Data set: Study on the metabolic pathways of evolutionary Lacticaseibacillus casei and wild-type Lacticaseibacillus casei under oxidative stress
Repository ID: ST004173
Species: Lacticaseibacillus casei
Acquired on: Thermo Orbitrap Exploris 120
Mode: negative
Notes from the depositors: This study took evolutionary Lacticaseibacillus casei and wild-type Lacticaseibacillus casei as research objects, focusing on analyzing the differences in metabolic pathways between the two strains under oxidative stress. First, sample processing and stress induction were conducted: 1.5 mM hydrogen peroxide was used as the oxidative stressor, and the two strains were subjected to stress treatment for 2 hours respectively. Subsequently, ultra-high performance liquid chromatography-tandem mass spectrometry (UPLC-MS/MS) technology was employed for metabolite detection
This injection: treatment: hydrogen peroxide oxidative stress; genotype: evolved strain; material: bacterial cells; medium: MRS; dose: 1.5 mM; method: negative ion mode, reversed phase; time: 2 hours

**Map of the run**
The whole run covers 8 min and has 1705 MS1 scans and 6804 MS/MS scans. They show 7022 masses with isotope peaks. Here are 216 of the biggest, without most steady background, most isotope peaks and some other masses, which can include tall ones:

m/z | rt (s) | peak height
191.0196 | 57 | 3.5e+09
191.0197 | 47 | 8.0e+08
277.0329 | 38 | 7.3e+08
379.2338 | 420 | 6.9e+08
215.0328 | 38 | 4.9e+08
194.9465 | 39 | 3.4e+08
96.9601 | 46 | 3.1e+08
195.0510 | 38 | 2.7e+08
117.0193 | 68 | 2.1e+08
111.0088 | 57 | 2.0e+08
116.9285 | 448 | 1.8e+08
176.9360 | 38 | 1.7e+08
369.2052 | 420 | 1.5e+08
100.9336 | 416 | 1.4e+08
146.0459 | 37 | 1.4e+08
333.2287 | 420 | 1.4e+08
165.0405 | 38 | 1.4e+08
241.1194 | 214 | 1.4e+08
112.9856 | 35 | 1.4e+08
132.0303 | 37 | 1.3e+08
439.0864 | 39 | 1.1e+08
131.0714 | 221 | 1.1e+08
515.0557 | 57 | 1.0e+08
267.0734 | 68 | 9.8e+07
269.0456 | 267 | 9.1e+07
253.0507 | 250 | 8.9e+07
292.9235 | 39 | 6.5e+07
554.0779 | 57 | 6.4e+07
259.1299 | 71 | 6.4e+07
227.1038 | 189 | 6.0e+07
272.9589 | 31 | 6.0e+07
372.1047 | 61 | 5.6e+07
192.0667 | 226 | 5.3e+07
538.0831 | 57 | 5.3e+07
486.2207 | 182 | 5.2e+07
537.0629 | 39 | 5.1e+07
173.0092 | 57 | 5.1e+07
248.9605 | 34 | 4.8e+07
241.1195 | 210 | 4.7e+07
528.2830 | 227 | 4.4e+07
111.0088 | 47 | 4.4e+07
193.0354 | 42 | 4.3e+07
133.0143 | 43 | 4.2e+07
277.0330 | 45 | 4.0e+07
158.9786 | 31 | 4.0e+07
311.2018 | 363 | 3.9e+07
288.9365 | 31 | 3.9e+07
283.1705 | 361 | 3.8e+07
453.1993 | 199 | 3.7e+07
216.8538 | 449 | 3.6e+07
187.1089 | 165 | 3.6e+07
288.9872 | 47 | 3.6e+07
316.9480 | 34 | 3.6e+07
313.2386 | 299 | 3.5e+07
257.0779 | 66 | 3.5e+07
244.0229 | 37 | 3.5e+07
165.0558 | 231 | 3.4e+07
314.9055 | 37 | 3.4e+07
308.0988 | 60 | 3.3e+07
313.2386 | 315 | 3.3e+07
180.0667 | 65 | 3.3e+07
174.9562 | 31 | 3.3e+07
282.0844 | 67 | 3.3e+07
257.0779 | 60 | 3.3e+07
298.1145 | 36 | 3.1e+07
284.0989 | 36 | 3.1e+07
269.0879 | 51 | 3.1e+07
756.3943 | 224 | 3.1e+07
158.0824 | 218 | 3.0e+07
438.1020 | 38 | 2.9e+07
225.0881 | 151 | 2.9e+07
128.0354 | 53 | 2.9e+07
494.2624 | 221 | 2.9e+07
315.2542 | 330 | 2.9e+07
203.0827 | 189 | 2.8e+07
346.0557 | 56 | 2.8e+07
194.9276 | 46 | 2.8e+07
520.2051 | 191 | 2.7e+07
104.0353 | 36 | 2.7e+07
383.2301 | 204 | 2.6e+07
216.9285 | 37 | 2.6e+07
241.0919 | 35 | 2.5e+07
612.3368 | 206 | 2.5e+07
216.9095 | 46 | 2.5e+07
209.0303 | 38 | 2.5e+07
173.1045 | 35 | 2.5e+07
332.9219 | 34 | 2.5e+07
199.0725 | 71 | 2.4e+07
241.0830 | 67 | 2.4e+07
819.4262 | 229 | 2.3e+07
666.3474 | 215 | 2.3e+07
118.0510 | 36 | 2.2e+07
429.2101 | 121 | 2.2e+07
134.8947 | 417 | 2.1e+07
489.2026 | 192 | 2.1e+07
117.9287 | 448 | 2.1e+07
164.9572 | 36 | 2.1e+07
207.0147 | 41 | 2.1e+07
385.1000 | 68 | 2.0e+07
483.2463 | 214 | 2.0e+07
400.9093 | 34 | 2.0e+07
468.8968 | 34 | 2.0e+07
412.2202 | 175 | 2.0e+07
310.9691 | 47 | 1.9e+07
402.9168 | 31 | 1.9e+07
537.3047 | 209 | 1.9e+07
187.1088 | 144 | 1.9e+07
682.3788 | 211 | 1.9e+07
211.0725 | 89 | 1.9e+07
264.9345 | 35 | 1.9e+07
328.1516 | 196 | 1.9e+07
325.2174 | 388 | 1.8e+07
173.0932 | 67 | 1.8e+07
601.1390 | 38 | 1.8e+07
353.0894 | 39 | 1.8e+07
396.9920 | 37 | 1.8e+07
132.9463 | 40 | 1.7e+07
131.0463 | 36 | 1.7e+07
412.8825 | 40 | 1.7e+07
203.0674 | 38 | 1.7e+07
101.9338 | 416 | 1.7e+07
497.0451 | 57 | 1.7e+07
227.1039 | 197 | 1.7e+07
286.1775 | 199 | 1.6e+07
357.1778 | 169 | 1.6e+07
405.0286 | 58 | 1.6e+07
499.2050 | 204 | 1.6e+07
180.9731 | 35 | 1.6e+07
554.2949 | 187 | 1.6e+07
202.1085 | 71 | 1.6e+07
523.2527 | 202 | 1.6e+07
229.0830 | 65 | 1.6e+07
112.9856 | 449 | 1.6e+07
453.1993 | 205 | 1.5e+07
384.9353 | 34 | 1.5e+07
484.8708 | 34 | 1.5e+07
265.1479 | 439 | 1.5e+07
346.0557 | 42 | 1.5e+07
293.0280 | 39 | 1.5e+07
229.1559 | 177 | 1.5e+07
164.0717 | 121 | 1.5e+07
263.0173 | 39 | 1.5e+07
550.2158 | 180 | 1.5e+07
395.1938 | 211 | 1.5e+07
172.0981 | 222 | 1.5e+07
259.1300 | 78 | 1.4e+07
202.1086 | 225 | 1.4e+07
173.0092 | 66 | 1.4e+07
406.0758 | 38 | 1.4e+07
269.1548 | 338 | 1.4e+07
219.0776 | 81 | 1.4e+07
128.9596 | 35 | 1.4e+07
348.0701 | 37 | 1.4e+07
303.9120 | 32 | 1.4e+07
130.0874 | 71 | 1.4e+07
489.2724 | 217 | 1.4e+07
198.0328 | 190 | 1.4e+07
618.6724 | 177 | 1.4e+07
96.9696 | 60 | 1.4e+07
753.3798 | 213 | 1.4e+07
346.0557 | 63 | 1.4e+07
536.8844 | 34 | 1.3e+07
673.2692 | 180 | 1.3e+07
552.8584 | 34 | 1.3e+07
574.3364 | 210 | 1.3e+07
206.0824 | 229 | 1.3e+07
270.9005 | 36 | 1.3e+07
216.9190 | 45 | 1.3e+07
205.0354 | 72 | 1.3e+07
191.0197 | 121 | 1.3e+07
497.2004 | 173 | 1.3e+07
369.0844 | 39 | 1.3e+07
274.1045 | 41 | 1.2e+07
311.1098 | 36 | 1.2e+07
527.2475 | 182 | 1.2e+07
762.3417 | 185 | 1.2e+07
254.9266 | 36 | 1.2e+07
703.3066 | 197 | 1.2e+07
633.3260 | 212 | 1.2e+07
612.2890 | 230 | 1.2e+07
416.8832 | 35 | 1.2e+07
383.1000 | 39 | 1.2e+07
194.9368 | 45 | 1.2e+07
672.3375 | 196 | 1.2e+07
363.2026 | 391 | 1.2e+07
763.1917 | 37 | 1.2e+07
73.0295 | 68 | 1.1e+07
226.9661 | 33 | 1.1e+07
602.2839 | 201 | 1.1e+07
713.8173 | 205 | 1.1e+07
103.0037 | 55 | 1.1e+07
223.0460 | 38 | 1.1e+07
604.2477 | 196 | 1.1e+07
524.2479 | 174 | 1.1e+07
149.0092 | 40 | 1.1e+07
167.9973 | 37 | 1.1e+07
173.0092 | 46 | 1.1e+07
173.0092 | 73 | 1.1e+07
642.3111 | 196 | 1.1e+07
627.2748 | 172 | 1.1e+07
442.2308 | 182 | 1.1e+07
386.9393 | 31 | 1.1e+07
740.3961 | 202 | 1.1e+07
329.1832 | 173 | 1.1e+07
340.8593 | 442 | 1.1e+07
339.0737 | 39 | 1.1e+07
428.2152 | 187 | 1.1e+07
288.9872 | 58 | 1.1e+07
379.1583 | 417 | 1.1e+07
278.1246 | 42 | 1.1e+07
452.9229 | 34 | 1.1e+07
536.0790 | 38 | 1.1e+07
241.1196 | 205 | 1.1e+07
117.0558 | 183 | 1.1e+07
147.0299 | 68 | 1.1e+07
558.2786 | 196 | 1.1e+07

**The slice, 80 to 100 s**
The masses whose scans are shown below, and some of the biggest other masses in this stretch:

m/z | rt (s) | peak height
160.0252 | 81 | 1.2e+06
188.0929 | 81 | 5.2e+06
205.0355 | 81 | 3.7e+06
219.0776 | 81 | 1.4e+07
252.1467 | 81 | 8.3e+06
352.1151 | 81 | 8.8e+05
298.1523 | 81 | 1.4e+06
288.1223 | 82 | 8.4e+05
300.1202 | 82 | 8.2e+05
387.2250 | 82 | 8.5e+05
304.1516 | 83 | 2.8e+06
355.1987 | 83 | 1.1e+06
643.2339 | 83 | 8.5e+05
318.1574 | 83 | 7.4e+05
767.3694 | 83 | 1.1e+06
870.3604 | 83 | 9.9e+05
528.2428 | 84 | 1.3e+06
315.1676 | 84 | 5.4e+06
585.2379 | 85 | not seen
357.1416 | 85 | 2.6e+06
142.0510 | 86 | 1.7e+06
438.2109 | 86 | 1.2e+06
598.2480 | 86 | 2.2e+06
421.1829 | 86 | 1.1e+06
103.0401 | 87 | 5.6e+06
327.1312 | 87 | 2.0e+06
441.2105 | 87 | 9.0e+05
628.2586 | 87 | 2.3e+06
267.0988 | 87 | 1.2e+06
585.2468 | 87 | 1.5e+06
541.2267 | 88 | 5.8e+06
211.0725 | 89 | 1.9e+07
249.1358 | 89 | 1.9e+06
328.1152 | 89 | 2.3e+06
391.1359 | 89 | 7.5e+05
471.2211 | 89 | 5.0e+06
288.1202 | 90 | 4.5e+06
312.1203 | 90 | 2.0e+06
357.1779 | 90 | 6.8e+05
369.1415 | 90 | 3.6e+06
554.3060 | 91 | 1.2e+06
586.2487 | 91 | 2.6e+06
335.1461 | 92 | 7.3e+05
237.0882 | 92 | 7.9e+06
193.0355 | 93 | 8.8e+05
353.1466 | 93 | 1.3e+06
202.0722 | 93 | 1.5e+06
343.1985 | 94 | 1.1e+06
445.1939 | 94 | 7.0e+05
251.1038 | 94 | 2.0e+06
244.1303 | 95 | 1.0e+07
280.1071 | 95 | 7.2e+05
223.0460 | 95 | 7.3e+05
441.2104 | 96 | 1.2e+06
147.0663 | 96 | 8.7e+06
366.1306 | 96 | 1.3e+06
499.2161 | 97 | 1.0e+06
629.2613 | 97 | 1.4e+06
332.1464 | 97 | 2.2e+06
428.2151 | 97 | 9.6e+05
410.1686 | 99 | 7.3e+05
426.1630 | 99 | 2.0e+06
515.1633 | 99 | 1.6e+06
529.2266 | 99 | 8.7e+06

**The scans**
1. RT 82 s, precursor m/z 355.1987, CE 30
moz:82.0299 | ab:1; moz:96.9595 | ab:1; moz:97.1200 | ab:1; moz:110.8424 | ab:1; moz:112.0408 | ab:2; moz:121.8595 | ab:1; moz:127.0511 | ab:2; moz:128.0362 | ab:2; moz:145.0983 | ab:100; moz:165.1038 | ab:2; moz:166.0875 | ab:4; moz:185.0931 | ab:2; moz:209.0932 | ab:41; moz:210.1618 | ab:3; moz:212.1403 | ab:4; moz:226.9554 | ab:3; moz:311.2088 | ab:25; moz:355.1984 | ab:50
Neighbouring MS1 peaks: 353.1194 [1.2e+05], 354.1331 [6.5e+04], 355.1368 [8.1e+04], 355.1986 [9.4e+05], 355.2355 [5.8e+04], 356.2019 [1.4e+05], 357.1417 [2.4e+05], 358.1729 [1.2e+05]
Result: Composition C16H27N4O5-; not identified further. (p = 0.99). Likely class: Polypeptides.
Assigned peaks: 355.1984 = precursor; 311.2088 = C15H27N4O3- (CO2 lost); 212.1403 = C10H18N3O2-; 209.0932 = C10H13N2O3-; 145.0983 = C6H13N2O2-

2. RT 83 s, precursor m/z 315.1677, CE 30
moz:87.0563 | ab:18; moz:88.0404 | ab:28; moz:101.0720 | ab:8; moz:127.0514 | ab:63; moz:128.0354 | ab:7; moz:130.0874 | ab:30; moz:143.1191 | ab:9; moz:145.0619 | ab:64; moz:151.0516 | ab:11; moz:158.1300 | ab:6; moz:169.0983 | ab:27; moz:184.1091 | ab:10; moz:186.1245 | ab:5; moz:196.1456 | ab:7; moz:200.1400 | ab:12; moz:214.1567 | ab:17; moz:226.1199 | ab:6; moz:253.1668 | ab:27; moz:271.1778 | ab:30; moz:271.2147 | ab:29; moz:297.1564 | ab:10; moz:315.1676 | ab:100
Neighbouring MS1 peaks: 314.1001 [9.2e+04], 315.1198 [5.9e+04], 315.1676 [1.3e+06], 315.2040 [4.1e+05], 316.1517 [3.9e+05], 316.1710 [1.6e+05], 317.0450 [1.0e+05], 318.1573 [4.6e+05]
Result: Composition C13H23N4O5-; not identified further. (p = 1.00).
Assigned peaks: 315.1676 = precursor; 297.1564 = C13H21N4O4- (H2O lost); 271.1778 = C12H23N4O3- (CO2 lost); 253.1668 = C12H21N4O2- (CH2O3 lost); 226.1199 = C10H16N3O3- (C3H7NO2 lost); 214.1567 = C10H20N3O2-; 200.1400 = C9H18N3O2-; 196.1456 = C10H18N3O-; 186.1245 = C8H16N3O2-; 184.1091 = C8H14N3O2-; 169.0983 = C8H13N2O2-; 158.1300 = C7H16N3O-; 151.0516 = C7H7N2O2-; 145.0619 = C5H9N2O3-; 143.1191 = C7H15N2O-; 130.0874 = C6H12NO2-; 128.0354 = C5H6NO3-; 127.0514 = C5H7N2O2-; 101.0720 = C4H9N2O-; 88.0404 = C3H6NO2-; 87.0563 = C3H7N2O-

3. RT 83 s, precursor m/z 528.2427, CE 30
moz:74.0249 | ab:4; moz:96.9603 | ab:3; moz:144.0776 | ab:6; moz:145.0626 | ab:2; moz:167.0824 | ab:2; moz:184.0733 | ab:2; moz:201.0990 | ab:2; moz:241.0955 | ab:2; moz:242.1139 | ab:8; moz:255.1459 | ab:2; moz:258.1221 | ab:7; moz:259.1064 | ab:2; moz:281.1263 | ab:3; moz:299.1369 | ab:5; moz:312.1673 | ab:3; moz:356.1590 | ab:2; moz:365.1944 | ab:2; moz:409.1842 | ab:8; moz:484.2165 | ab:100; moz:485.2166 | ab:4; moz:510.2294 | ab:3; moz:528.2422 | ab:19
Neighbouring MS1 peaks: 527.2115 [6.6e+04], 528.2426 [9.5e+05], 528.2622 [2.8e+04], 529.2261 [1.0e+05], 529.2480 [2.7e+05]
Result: C21H34N7O9-; most likely C21H35N7O9 as [M-H]-. No structure assigned. (p = 0.98).
Assigned peaks: 528.2422 = precursor; 484.2165 = C19H30N7O8- (C2H4O lost); 409.1842 = C17H25N6O6-; 299.1369 = C12H19N4O5-; 242.1139 = C10H16N3O4-; 144.0776 = C5H10N3O2-; 74.0249 = C2H4NO2-

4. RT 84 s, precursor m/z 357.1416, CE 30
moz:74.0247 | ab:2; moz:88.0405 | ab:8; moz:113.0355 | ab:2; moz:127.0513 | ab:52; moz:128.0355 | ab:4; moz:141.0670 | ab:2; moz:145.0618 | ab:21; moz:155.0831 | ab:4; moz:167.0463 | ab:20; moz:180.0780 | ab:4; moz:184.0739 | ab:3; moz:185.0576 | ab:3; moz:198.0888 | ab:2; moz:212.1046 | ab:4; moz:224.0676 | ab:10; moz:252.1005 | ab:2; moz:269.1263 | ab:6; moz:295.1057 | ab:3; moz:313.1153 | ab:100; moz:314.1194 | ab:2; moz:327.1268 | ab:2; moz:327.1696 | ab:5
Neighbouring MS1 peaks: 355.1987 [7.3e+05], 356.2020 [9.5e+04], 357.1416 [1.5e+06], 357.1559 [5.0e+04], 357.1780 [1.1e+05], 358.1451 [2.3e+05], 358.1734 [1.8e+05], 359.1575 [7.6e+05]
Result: C14H21N4O7-; most likely C14H22N4O7 as [M-H]-. No structure assigned. (p = 0.96). Likely class: Polypeptides.
Assigned peaks: 313.1153 = C12H17N4O6- (C2H4O lost); 269.1263 = C11H17N4O4- (C3H4O3 lost); 224.0676 = C9H10N3O4-; 180.0780 = C8H10N3O2-; 167.0463 = C7H7N2O3-; 145.0618 = C5H9N2O3-; 127.0513 = C5H7N2O2-; 88.0405 = C3H6NO2-
Structure candidates for C14H22N4O7 [M-H]-, most likely first: 0.14 CC(NC(=O)C(NC(=O)CNC(=O)C1CCC(=O)N1)C(C)O)C(=O)O (in silico); 0.03 CC(NC(=O)CNC(=O)C(NC(=O)C1CCC(=O)N1)C(C)O)C(=O)O (in silico); 0.83 none of these

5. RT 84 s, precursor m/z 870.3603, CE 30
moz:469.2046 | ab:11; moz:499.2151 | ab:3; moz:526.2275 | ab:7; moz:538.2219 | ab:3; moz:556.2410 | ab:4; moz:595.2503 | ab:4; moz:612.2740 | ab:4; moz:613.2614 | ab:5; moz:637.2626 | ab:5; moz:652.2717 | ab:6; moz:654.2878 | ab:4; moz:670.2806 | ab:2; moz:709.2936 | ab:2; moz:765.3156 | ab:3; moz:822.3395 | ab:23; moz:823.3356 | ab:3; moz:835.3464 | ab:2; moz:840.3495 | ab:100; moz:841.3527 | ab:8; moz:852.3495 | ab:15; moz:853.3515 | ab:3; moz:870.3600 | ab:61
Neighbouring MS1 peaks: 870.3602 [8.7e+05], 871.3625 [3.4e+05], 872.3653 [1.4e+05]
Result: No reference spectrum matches. No confident formula. Mass differences fit H2O to 852.3495, CH2O to 840.3495.

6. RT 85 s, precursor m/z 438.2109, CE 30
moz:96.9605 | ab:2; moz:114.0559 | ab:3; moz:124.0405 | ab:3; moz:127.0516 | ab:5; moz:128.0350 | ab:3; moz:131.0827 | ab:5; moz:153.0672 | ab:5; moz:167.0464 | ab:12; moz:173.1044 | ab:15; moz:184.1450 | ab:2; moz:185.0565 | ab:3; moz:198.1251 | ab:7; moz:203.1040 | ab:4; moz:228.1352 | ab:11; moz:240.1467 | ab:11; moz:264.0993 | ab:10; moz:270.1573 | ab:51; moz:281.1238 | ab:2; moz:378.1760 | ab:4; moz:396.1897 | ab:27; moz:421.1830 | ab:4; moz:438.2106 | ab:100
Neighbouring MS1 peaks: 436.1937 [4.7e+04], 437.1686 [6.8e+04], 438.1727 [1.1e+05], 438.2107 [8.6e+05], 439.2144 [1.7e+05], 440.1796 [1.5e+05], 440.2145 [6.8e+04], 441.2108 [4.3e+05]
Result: C18H28N7O6-; most likely C18H29N7O6 as [M-H]-. No structure assigned. (p = 0.99).
Assigned peaks: 438.2106 = precursor; 421.1830 = C18H25N6O6- (NH3 lost); 396.1897 = C17H26N5O6- (CH2N2 lost); 270.1573 = C11H20N5O3-; 264.0993 = C12H14N3O4-; 240.1467 = C10H18N5O2-; 228.1352 = C10H18N3O3-; 203.1040 = C8H15N2O4-; 198.1251 = C9H16N3O2-; 185.0565 = C7H9N2O4-; 184.1450 = C9H18N3O-; 173.1044 = C6H13N4O2-; 167.0464 = C7H7N2O3-; 153.0672 = C7H9N2O2-; 131.0827 = C5H11N2O2-; 128.0350 = C5H6NO3-; 127.0516 = C5H7N2O2-; 124.0405 = C6H6NO2-; 114.0559 = C5H8NO2-
Structure candidates for C18H29N7O6 [M-H]-, most likely first: 0.19 N=C(N)NCCCC(NC(=O)C1CCCN1C(=O)CNC(=O)C1CCC(=O)N1)C(=O)O (in silico); 0.81 none of these

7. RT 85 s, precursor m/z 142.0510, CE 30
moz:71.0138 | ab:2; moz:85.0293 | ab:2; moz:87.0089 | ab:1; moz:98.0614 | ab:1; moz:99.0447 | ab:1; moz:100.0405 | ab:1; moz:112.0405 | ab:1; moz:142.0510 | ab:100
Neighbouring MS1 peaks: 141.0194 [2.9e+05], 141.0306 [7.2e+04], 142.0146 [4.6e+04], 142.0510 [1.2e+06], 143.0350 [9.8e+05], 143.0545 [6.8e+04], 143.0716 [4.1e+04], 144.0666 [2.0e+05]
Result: C6H8NO3-; most likely C6H9NO3 as [M-H]-. No structure assigned. (p = 0.89).
Assigned peaks: 142.0510 = precursor; 112.0405 = C5H6NO2- (CH2O lost); 100.0405 = C4H6NO2- (C2H2O lost); 99.0447 = C5H7O2- (HNCO lost); 98.0614 = C5H8NO- (CO2 lost); 87.0089 = C3H3O3- (C3H5N lost); 85.0293 = C4H5O2- (C2H3NO lost); 71.0138 = C3H3O2- (C3H5NO lost)

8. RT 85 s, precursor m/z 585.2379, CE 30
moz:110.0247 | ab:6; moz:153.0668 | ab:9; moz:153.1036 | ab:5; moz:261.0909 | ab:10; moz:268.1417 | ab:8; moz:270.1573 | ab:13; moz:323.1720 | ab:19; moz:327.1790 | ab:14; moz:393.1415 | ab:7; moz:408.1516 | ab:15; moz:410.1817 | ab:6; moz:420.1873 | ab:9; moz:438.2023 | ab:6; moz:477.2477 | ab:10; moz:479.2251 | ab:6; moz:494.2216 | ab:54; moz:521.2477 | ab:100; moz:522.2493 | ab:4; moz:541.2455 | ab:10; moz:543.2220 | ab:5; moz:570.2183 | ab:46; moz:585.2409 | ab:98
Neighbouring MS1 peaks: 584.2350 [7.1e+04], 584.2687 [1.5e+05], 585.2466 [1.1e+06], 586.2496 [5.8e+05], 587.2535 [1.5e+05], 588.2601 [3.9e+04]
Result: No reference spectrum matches. No confident formula. Small ions: 153.0668 C7H9N2O2-, 110.0247 C5H4NO2-.

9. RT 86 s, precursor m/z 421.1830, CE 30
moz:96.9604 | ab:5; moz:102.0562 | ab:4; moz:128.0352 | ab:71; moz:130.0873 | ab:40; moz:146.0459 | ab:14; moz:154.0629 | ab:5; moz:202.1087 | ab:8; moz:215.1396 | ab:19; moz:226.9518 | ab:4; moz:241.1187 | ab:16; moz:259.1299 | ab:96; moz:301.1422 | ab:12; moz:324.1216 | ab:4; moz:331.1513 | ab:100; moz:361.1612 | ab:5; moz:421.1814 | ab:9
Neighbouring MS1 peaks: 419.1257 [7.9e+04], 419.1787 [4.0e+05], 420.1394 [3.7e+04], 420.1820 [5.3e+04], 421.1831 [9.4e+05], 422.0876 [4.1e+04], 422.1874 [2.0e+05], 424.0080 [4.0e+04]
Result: C17H29N2O10-; most likely C17H30N2O10 as [M-H]-. No structure assigned. (p = 0.98).
Assigned peaks: 421.1814 = precursor; 361.1612 = C15H25N2O8- (C2H4O2 lost); 331.1513 = C14H23N2O7- (C3H6O3 lost); 259.1299 = C11H19N2O5-; 241.1187 = C11H17N2O4-; 215.1396 = C10H19N2O3-; 202.1087 = C9H16NO4-; 146.0459 = C5H8NO4-; 130.0873 = C6H12NO2-; 128.0352 = C5H6NO3-; 102.0562 = C4H8NO2-
Structure candidates for C17H30N2O10 [M-H]-, most likely first: 0.09 N-Fructosyl isoleucylglutamate, CCC(C)C(NCC1(O)OCC(O)C(O)C1O)C(=O)NC(CCC(=O)O)C(=O)O; 0.06 CC(C)CC(NCC(=O)C(O)C(O)C(O)CO)C(=O)NC(CCC(=O)O)C(=O)O (in silico); 0.04 CCC(C)C(NCC(=O)C(O)C(O)C(O)CO)C(=O)NC(CCC(=O)O)C(=O)O (in silico); 0.04 CCC(C)C(NC1(CO)OCC(O)C(O)C1O)C(=O)NC(CCC(=O)O)C(=O)O; 0.77 none of these

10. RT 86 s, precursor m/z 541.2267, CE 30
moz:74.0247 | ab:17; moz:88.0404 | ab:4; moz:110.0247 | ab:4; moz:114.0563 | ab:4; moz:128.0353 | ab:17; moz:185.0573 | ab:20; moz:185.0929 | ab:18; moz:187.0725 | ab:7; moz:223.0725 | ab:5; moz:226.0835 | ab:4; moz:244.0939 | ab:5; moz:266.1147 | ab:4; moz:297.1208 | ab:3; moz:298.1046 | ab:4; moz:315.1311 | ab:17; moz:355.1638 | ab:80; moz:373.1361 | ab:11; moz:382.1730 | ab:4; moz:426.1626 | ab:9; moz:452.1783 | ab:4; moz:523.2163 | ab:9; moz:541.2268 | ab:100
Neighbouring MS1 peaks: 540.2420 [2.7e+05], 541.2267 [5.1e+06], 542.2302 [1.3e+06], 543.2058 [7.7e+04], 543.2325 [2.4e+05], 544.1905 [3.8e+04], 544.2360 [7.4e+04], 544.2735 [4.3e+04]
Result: Composition C22H33N6O10-; not identified further. (p = 0.99).
Assigned peaks: 541.2268 = precursor; 523.2163 = C22H31N6O9- (H2O lost); 452.1783 = C19H26N5O8- (C3H7NO2 lost); 426.1626 = C17H24N5O8-; 373.1361 = C14H21N4O8-; 355.1638 = C17H25NO7-•; 315.1311 = C12H19N4O6-; 298.1046 = C12H16N3O6-; 266.1147 = C12H16N3O4-; 244.0939 = C9H14N3O5-; 226.0835 = C9H12N3O4-; 223.0725 = C10H11N2O4-; 187.0725 = C7H11N2O4-; 185.0929 = C8H13N2O3-; 128.0353 = C5H6NO3-; 114.0563 = C5H8NO2-; 110.0247 = C5H4NO2-; 88.0404 = C3H6NO2-; 74.0247 = C2H4NO2-

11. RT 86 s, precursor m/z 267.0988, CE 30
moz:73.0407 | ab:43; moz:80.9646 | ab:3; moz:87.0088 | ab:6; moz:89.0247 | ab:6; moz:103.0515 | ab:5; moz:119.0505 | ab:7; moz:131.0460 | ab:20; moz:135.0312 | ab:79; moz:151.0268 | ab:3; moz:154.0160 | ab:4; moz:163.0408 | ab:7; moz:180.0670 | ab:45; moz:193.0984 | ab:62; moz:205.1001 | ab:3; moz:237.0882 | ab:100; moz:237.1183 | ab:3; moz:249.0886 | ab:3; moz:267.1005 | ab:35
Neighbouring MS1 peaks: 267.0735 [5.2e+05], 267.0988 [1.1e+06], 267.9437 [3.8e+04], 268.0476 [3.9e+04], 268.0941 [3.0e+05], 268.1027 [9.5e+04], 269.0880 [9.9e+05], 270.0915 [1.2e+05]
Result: Composition C12H15N2O5-; not identified further. May be an in-source fragment. (p = 1.00).
Assigned peaks: 267.1005 = precursor; 237.0882 = C11H13N2O4- (CH2O lost); 193.0984 = C10H13N2O2- (C2H2O3 lost); 180.0670 = C9H10NO3- (C3H5NO2 lost); 163.0408 = C9H7O3-; 131.0460 = C4H7N2O3-; 119.0505 = C8H7O-; 103.0515 = C3H7N2O2-; 89.0247 = C3H5O3-; 87.0088 = C3H3O3-; 73.0407 = C2H5N2O-

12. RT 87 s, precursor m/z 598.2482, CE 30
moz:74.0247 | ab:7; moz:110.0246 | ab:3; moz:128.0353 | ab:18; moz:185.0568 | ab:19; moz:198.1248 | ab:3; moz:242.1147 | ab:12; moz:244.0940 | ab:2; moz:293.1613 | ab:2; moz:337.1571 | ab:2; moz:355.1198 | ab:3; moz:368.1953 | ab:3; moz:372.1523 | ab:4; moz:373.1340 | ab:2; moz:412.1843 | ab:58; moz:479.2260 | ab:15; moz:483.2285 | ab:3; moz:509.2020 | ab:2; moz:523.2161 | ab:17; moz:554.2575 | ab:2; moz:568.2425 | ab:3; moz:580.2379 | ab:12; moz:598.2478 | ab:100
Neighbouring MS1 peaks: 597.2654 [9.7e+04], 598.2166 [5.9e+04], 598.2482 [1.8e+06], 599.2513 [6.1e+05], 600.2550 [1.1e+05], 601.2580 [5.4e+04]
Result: C24H36N7O11-; most likely C24H37N7O11 as [M-H]-. No structure assigned. (p = 0.92).
Assigned peaks: 598.2478 = precursor; 580.2379 = C24H34N7O10- (H2O lost); 523.2161 = C22H31N6O9- (C2H5NO2 lost); 412.1843 = C17H26N5O7-; 244.0940 = C9H14N3O5-; 242.1147 = C10H16N3O4-; 198.1248 = C9H16N3O2-; 185.0568 = C7H9N2O4-; 128.0353 = C5H6NO3-; 110.0246 = C5H4NO2-; 74.0247 = C2H4NO2-

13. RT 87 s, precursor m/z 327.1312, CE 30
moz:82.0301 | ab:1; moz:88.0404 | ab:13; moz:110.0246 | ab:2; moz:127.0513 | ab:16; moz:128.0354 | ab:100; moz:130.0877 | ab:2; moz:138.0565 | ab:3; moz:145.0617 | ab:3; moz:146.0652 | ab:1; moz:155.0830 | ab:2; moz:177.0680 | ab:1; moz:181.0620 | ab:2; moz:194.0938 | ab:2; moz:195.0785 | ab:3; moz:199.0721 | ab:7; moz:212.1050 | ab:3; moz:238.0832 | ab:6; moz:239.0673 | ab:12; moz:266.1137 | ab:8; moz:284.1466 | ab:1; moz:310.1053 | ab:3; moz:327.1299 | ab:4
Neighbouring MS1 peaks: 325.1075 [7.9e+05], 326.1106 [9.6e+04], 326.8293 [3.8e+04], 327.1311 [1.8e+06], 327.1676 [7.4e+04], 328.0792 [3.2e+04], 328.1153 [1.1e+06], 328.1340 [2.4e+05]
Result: Composition C13H19N4O6-; not identified further. (p = 0.97).
Assigned peaks: 327.1299 = precursor; 266.1137 = C12H16N3O4- (CH3NO2 lost); 239.0673 = C10H11N2O5- (C3H8N2O lost); 238.0832 = C10H12N3O4- (C3H7NO2 lost); 199.0721 = C8H11N2O4-; 128.0354 = C5H6NO3-; 127.0513 = C5H7N2O2-; 88.0404 = C3H6NO2-
Structure candidates for C13H20N4O6 [M-H]-, most likely first: 0.10 Eisenin, CC(NC(=O)C(CCC(N)=O)NC(=O)C1CCC(=O)N1)C(=O)O; 0.90 none of these

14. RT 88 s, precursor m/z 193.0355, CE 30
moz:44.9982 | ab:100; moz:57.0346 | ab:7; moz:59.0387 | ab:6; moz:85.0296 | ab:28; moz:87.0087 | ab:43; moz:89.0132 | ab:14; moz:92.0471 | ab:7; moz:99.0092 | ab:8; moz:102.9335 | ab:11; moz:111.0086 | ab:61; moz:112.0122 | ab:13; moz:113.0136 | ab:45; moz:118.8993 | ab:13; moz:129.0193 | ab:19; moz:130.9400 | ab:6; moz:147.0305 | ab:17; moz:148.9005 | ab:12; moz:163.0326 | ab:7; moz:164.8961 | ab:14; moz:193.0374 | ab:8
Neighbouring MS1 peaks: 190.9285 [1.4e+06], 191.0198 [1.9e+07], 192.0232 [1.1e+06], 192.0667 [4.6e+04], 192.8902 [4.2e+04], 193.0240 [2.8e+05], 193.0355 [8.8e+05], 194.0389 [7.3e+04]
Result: Composition C6H9O7-; not identified further. (p = 1.00).
Assigned peaks: 193.0374 = precursor; 147.0305 = C5H7O5- (CH2O2 lost); 129.0193 = C5H5O4- (CH2O2 + H2O lost); 111.0086 = C5H3O3-; 99.0092 = C4H3O3- (C2H6O4 lost); 87.0087 = C3H3O3-; 85.0296 = C4H5O2-; 57.0346 = C3H5O-; 44.9982 = CHO2-

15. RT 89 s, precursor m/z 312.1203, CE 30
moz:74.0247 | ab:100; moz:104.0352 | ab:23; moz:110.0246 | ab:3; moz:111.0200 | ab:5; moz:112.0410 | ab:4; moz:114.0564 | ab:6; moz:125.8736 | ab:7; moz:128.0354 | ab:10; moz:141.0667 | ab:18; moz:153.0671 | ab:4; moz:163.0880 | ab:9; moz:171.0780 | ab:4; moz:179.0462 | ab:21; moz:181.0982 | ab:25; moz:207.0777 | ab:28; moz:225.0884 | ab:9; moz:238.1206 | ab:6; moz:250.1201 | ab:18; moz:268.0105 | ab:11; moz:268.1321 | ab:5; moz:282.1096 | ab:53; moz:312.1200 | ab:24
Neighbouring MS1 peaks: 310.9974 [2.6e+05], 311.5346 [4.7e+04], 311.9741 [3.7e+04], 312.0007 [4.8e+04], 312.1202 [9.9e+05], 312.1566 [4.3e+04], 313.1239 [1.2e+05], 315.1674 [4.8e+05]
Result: C13H18N3O6-; most likely C13H19N3O6 as [M-H]-. No structure assigned. (p = 0.99).
Assigned peaks: 312.1200 = precursor; 282.1096 = C12H16N3O5- (CH2O lost); 250.1201 = C12H16N3O3- (CH2O3 lost); 238.1206 = C11H16N3O3- (C2H2O3 lost); 225.0884 = C10H13N2O4- (C3H5NO2 lost); 207.0777 = C10H11N2O3-; 181.0982 = C9H13N2O2-; 179.0462 = C8H7N2O3-; 163.0880 = C9H11N2O-; 153.0671 = C7H9N2O2-; 141.0667 = C6H9N2O2-; 128.0354 = C5H6NO3-; 114.0564 = C5H8NO2-; 111.0200 = C4H3N2O2-; 104.0352 = C3H6NO3-; 74.0247 = C2H4NO2-
Structure candidates for C13H19N3O6 [M-H]-, most likely first: 0.14 O=C1CCC(C(=O)N2CCCC2C(=O)NC(CO)C(=O)O)N1 (in silico); 0.06 O=C(CCC1NC(=O)C2CCCN2C1=O)NC(CO)C(=O)O (in silico); 0.80 none of these

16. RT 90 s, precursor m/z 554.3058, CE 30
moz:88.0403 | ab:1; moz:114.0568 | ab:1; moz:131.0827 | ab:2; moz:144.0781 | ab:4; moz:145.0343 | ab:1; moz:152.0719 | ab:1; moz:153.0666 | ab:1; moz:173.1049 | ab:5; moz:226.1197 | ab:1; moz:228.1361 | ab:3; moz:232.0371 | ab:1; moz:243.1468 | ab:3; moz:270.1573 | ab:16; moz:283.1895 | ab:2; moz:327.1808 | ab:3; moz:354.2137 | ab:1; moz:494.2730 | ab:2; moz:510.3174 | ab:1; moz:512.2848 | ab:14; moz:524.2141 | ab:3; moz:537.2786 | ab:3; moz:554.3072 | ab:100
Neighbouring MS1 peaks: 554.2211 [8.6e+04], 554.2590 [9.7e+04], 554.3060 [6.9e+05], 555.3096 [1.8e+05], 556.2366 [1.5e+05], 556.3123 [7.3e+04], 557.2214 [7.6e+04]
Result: C23H40N9O7-; most likely C23H41N9O7 as [M-H]-. No structure assigned. (p = 0.98).
Assigned peaks: 554.3072 = precursor; 537.2786 = C23H37N8O7- (NH3 lost); 512.2848 = C22H38N7O7- (CH2N2 lost); 510.3174 = C22H40N9O5- (CO2 lost); 494.2730 = C22H36N7O6- (CH4N2O lost); 283.1895 = C12H23N6O2-; 270.1573 = C11H20N5O3-; 243.1468 = C10H19N4O3-; 228.1361 = C10H18N3O3-; 226.1197 = C10H16N3O3-; 173.1049 = C6H13N4O2-; 153.0666 = C7H9N2O2-; 152.0719 = C8H10NO2-; 144.0781 = C5H10N3O2-; 131.0827 = C5H11N2O2-; 114.0568 = C5H8NO2-; 88.0403 = C3H6NO2-

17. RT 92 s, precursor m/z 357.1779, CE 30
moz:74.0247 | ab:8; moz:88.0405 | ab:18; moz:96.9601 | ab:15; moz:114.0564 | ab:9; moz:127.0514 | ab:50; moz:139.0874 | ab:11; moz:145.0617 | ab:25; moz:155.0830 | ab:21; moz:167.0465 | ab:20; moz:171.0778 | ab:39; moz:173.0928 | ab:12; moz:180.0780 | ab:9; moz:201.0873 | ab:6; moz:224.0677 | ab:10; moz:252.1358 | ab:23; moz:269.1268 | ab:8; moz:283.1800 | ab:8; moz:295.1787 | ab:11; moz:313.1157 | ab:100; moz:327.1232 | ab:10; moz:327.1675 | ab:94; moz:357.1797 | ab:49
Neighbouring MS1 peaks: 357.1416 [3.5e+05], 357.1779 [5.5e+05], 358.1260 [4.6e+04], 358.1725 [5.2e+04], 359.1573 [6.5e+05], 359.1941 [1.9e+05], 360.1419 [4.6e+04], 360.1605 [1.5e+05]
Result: Best ion formula, uncertain: C15H25N4O6-. (p = 0.58).
Assigned peaks: 357.1797 = precursor; 327.1675 = C14H23N4O5- (CH2O lost); 313.1157 = C12H17N4O6- (C3H8 lost); 252.1358 = C12H18N3O3-; 224.0677 = C9H10N3O4-; 201.0873 = C8H13N2O4-; 180.0780 = C8H10N3O2-; 173.0928 = C7H13N2O3-; 171.0778 = C7H11N2O3-; 167.0465 = C7H7N2O3-; 155.0830 = C7H11N2O2-; 145.0617 = C5H9N2O3-; 139.0874 = C7H11N2O-; 127.0514 = C5H7N2O2-; 114.0564 = C5H8NO2-; 88.0405 = C3H6NO2-; 74.0247 = C2H4NO2-

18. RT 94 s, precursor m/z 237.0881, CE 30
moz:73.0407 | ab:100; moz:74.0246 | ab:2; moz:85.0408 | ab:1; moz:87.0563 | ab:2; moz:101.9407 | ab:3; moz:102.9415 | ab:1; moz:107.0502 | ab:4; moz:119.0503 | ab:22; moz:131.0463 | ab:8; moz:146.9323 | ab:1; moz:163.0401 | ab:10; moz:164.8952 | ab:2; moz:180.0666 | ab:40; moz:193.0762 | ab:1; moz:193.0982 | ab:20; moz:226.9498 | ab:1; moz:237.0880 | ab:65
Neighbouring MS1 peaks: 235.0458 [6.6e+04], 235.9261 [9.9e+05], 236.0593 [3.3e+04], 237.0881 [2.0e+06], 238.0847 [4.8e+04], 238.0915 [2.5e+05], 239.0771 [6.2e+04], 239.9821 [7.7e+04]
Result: C11H14N2O4, seen as [M-H]-. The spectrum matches Gly-Tyr, NCC(O)=NC(Cc1ccc(O)cc1)C(=O)O (MSI level 2).
Assigned peaks: 237.0880 = precursor; 193.0982 = C10H13N2O2- (CO2 lost); 180.0666 = C9H10NO3- (C2H3NO lost); 163.0401 = C9H7O3- (piece *C(Cc1ccc(O)cc1)C(=O)O); 131.0463 = C4H7N2O3- (piece *C(N=C(O)CN)C(=O)O); 119.0503 = C8H7O-; 107.0502 = C7H7O- (piece *Cc1ccc(O)cc1); 87.0563 = C3H7N2O-; 85.0408 = C3H5N2O-; 74.0246 = C2H4NO2- glycinate; 73.0407 = C2H5N2O-

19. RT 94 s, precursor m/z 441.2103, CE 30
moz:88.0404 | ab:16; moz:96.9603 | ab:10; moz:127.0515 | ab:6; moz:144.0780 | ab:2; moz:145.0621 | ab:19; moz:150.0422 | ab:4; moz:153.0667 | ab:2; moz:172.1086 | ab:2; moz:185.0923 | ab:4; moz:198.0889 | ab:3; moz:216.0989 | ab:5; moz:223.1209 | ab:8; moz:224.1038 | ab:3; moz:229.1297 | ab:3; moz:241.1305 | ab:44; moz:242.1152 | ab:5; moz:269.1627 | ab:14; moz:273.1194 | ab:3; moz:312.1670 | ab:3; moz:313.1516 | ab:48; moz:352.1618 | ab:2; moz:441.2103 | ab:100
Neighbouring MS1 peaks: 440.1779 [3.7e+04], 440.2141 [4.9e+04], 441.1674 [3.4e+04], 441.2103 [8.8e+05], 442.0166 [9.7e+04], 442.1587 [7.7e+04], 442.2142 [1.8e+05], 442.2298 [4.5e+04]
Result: C18H29N6O7-; most likely C18H30N6O7 as [M-H]-. No structure assigned. (p = 0.96).
Assigned peaks: 441.2103 = precursor; 352.1618 = C15H22N5O5- (C3H7NO2 lost); 313.1516 = C13H21N4O5-; 312.1670 = C13H22N5O4-; 269.1627 = C12H21N4O3-; 242.1152 = C10H16N3O4-; 241.1305 = C10H17N4O3-; 229.1297 = C9H17N4O3-; 224.1038 = C10H14N3O3-; 223.1209 = C10H15N4O2-; 216.0989 = C8H14N3O4-; 198.0889 = C8H12N3O3-; 185.0923 = C8H13N2O3-; 172.1086 = C7H14N3O2-; 153.0667 = C7H9N2O2-; 150.0422 = C5H4N5O-; 145.0621 = C5H9N2O3-; 144.0780 = C5H10N3O2-; 127.0515 = C5H7N2O2-; 88.0404 = C3H6NO2-
Structure candidates for C18H30N6O7 [M-H]-, most likely first: 0.06 CC(N)C(=O)NCC(=O)N1CCCC1C(=O)NC(C)C(=O)NCC(=O)NC(C)C(=O)O (in silico); 0.04 CC(NC(=O)CNC(=O)C(C)NC(=O)C1CCCN1C(=O)C(C)NC(=O)CN)C(=O)O (in silico); 0.90 none of these

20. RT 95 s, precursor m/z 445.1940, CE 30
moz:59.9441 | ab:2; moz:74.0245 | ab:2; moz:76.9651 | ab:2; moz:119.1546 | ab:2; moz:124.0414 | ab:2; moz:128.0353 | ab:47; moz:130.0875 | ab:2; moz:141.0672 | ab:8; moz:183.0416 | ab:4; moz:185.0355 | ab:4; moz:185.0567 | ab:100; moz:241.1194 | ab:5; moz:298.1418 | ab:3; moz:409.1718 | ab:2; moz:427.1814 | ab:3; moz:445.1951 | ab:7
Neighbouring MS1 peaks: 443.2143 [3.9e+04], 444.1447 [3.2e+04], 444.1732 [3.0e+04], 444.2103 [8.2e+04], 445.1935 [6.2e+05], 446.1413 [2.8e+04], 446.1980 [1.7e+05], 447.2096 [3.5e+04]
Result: C18H29N4O9-; most likely C18H30N4O9 as [M-H]-. No structure assigned. (p = 0.92).
Assigned peaks: 445.1951 = precursor; 241.1194 = C11H17N2O4-; 185.0567 = C7H9N2O4-; 183.0416 = C7H7N2O4-; 141.0672 = C6H9N2O2-; 128.0353 = C5H6NO3-

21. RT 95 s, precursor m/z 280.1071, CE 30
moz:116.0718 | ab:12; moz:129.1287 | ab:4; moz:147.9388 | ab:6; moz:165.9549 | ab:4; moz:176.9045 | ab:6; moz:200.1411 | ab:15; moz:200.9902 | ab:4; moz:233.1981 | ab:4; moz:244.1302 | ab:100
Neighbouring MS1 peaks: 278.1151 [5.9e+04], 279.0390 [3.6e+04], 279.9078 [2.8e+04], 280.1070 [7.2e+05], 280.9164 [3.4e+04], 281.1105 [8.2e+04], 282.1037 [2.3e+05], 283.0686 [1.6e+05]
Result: C10H19ClN3O4-; most likely C10H19N3O4 as [M+Cl]-. No structure assigned. (p = 0.99).
Assigned peaks: 244.1302 = C10H18N3O4- (HCl lost); 200.1411 = C9H18N3O2- (CHClO2 lost); 116.0718 = C5H10NO2-

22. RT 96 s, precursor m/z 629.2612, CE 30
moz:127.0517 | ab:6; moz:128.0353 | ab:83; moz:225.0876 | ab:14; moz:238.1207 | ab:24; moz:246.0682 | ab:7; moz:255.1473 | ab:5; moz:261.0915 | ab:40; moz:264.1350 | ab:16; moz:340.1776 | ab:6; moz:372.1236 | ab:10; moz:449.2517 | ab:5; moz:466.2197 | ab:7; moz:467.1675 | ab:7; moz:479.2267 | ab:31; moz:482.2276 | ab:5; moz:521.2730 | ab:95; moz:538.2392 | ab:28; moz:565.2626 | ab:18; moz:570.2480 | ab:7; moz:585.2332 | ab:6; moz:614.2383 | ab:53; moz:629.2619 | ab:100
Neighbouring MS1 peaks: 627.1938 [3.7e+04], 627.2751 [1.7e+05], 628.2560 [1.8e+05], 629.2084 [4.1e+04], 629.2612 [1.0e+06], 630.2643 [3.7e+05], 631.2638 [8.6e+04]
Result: C26H41N6O10S-; most likely C26H42N6O10S as [M-H]-. No structure assigned. (p = 0.96).
Assigned peaks: 629.2619 = precursor; 614.2383 = C25H38N6O10S-•; 585.2332 = C24H37N6O9S- (C2H4O lost); 565.2626 = C25H37N6O9- (CH4OS lost); 521.2730 = C24H37N6O7-; 479.2267 = C21H31N6O7-; 467.1675 = C21H27N2O10-; 264.1350 = C13H18N3O3-; 225.0876 = C10H13N2O4-; 128.0353 = C5H6NO3-; 127.0517 = C5H7N2O2-
Structure candidates for C26H42N6O10S [M-H]-, most likely first: 0.21 CS(=O)CCC(NC(=O)C1CCCN1C(=O)C(CCC(=O)O)NC(=O)C(CCCCN)NC(=O)C1CCC(=O)N1)C(=O)O (in silico); 0.79 none of these

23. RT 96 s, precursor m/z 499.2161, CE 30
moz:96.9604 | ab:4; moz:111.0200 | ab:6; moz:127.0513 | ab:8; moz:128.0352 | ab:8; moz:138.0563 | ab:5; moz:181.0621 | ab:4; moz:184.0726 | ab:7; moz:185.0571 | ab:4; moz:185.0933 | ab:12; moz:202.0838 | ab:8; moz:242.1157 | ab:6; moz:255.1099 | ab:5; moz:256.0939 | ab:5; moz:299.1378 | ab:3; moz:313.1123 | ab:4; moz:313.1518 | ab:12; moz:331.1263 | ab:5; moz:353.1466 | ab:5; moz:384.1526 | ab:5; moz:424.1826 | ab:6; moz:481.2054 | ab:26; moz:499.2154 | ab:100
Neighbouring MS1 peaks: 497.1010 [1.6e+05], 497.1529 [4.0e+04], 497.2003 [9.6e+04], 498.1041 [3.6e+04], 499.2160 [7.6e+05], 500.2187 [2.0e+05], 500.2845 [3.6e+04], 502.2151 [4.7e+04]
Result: C20H31N6O9-; most likely C20H32N6O9 as [M-H]-. No structure assigned. (p = 0.97).
Assigned peaks: 499.2154 = precursor; 481.2054 = C20H29N6O8- (H2O lost); 424.1826 = C18H26N5O7- (C2H5NO2 lost); 384.1526 = C15H22N5O7-; 353.1466 = C15H21N4O6-; 331.1263 = C12H19N4O7-; 313.1518 = C13H21N4O5-; 299.1378 = C14H21NO6-•; 256.0939 = C10H14N3O5-; 255.1099 = C10H15N4O4-; 242.1157 = C12H18O5-•; 202.0838 = C7H12N3O4-; 185.0933 = C8H13N2O3-; 185.0571 = C7H9N2O4-; 184.0726 = C7H10N3O3-; 181.0621 = C8H9N2O3-; 138.0563 = C7H8NO2-; 128.0352 = C5H6NO3-; 127.0513 = C5H7N2O2-; 111.0200 = C4H3N2O2-

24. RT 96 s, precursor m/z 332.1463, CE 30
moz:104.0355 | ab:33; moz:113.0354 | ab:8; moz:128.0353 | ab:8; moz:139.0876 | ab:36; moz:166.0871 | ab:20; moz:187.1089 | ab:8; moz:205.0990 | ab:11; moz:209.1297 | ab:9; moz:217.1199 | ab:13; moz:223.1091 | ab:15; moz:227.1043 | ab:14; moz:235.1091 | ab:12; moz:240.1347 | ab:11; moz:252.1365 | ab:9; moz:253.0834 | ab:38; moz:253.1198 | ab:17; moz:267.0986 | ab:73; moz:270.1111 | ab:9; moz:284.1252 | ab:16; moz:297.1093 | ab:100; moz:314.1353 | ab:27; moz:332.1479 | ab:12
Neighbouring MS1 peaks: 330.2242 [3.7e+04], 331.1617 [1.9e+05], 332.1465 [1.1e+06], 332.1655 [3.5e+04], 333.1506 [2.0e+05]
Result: C13H22N3O7-; most likely C13H23N3O7 as [M-H]-. No structure assigned. (p = 0.98).
Assigned peaks: 332.1479 = precursor; 314.1353 = C13H20N3O6- (H2O lost); 297.1093 = C13H17N2O6- (H2O + NH3 lost); 284.1252 = C12H18N3O5- (CH4O2 lost); 267.0986 = C12H15N2O5-; 253.1198 = C12H17N2O4- (CH5NO3 lost); 253.0834 = C11H13N2O5-; 240.1347 = C11H18N3O3- (C2H4O4 lost); 235.1091 = C12H15N2O3-; 227.1043 = C10H15N2O4-; 223.1091 = C11H15N2O3-; 217.1199 = C9H17N2O4-; 209.1297 = C11H17N2O2-; 205.0990 = C11H13N2O2-; 187.1089 = C8H15N2O3-; 166.0871 = C9H12NO2-; 139.0876 = C7H11N2O-; 128.0353 = C5H6NO3-; 113.0354 = C4H5N2O2-; 104.0355 = C3H6NO3-
Structure candidates for C13H23N3O7 [M-H]-, most likely first: 0.21 Asp-Leu-Ser, CC(C)CC(NC(=O)C(N)CC(=O)O)C(=O)NC(CO)C(=O)O; 0.11 Asp-Ile-Ser, CCC(C)C(NC(=O)C(N)CC(=O)O)C(=O)NC(CO)C(=O)O; 0.68 none of these

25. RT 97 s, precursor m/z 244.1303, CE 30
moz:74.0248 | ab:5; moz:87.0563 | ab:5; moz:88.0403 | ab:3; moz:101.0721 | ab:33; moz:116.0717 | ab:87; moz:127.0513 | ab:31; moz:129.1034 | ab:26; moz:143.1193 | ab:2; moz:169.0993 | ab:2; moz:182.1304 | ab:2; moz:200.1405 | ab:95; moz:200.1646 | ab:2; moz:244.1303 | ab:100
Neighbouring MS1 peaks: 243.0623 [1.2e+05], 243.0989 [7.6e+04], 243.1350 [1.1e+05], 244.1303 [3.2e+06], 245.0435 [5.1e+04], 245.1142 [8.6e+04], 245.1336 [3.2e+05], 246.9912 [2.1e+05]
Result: Comes out with scan 21, and together they fit one molecule, C10H19N3O4, as [M+Cl]- there and [M-H]- here. So this ion is probably C10H18N3O4-.
Assigned peaks: 244.1303 = precursor; 200.1405 = C9H18N3O2- (CO2 lost); 129.1034 = C6H13N2O-; 127.0513 = C5H7N2O2-; 116.0717 = C5H10NO2-; 101.0721 = C4H9N2O-; 87.0563 = C3H7N2O-; 74.0248 = C2H4NO2-

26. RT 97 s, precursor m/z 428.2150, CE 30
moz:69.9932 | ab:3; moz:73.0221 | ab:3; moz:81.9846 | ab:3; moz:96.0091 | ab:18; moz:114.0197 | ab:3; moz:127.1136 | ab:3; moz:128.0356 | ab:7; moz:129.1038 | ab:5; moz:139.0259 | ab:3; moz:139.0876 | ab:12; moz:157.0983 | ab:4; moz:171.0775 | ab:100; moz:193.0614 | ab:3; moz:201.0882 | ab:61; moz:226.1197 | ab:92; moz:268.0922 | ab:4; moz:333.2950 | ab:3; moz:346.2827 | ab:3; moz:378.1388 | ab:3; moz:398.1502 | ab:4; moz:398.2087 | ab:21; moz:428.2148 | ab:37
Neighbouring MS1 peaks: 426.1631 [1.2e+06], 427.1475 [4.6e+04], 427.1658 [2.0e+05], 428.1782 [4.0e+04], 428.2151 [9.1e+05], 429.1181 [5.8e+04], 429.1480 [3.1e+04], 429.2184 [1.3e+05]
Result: Composition C18H30N5O7-; not identified further. (p = 1.00). Likely class: Polypeptides.
Assigned peaks: 428.2148 = precursor; 226.1197 = C10H16N3O3-; 201.0882 = C8H13N2O4-; 171.0775 = C7H11N2O3-; 139.0876 = C7H11N2O-; 129.1038 = C6H13N2O-; 128.0356 = C5H6NO3-; 96.0091 = C4H2NO2-

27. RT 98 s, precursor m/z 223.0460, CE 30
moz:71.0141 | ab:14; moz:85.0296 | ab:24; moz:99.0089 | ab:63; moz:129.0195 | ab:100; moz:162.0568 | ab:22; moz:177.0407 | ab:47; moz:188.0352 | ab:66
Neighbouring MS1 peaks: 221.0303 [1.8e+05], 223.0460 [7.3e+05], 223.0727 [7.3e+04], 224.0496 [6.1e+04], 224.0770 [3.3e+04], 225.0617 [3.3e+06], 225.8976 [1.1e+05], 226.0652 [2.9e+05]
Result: Composition C7H11O8-; not identified further. (p = 1.00).
Assigned peaks: 177.0407 = C6H9O6- (CH2O2 lost); 129.0195 = C5H5O4- (C2H6O4 lost); 99.0089 = C4H3O3-; 85.0296 = C4H5O2-; 71.0141 = C3H3O2-

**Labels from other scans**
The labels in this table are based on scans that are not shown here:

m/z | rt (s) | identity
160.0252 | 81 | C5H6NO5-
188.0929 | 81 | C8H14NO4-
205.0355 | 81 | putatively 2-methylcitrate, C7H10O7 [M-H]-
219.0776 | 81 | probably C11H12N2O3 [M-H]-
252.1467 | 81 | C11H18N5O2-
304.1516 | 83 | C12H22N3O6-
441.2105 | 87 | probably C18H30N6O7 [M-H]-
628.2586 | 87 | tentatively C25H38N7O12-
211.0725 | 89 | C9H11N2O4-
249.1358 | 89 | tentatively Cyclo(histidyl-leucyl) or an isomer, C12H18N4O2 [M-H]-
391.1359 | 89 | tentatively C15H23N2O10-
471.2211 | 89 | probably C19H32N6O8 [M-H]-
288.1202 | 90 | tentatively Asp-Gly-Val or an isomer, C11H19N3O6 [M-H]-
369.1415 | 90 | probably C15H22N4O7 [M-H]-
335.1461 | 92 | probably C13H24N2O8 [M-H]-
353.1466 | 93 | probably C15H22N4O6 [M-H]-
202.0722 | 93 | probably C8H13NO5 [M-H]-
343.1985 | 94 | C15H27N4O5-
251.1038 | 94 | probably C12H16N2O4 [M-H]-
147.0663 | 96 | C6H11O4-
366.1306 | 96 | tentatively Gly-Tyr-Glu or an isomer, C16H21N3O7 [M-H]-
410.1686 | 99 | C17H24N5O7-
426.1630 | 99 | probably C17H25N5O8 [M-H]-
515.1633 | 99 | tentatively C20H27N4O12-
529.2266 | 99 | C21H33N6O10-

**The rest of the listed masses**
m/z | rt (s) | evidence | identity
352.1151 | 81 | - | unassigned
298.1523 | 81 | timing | probably [M+HCOO]- of the molecule that gives 252.1467 (C11H19N5O2)
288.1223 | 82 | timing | probably [M+Cl]- of the molecule that gives 252.1467 (C11H19N5O2)
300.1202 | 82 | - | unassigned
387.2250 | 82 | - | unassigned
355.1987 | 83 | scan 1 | C16H27N4O5-
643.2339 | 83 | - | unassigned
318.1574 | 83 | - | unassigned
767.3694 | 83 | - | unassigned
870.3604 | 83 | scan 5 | unassigned
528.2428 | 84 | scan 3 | probably C21H35N7O9 [M-H]-
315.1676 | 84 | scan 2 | C13H23N4O5-
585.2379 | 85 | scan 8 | unassigned
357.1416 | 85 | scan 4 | probably C14H22N4O7 [M-H]-
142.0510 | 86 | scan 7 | probably C6H9NO3 [M-H]-
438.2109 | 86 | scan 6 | probably C18H29N7O6 [M-H]-
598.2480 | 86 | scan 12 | probably C24H37N7O11 [M-H]-
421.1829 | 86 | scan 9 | probably C17H30N2O10 [M-H]-
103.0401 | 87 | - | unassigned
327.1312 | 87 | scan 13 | C13H19N4O6-
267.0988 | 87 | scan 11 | C12H15N2O5-
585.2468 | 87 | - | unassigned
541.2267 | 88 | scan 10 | C22H33N6O10-
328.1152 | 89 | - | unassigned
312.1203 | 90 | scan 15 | probably C13H19N3O6 [M-H]-
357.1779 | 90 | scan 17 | tentatively C15H25N4O6-
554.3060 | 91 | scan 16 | probably C23H41N9O7 [M-H]-
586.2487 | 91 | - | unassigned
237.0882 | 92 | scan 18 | putatively Gly-Tyr, C11H14N2O4 [M-H]-
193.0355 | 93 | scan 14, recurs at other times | C6H9O7- (perhaps background, or a peak's tail)
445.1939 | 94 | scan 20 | probably C18H30N4O9 [M-H]-
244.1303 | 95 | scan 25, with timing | probably [M-H]- of the molecule that gives 280.1071 (C10H19N3O4)
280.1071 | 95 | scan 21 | probably C10H19N3O4 [M+Cl]-
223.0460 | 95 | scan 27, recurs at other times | C7H11O8- (perhaps background, or a peak's tail)
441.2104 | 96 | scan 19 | probably C18H30N6O7 [M-H]-
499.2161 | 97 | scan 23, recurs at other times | probably C20H32N6O9 [M-H]- (perhaps background, or a peak's tail)
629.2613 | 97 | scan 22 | probably C26H42N6O10S [M-H]-
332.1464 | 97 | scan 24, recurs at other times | probably C13H23N3O7 [M-H]- (perhaps background, or a peak's tail)
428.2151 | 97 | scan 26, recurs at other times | C18H30N5O7- (perhaps background, or a peak's tail)

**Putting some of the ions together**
- At 81 s, 3 masses probably come from one molecule, C11H19N5O2: 252.1467 [M-H]-, 298.1523 [M+HCOO]- and 288.1223 [M+Cl]-.
- At 95 s, 2 masses probably come from one molecule, C10H19N3O4: 280.1071 [M+Cl]- and 244.1303 [M-H]-.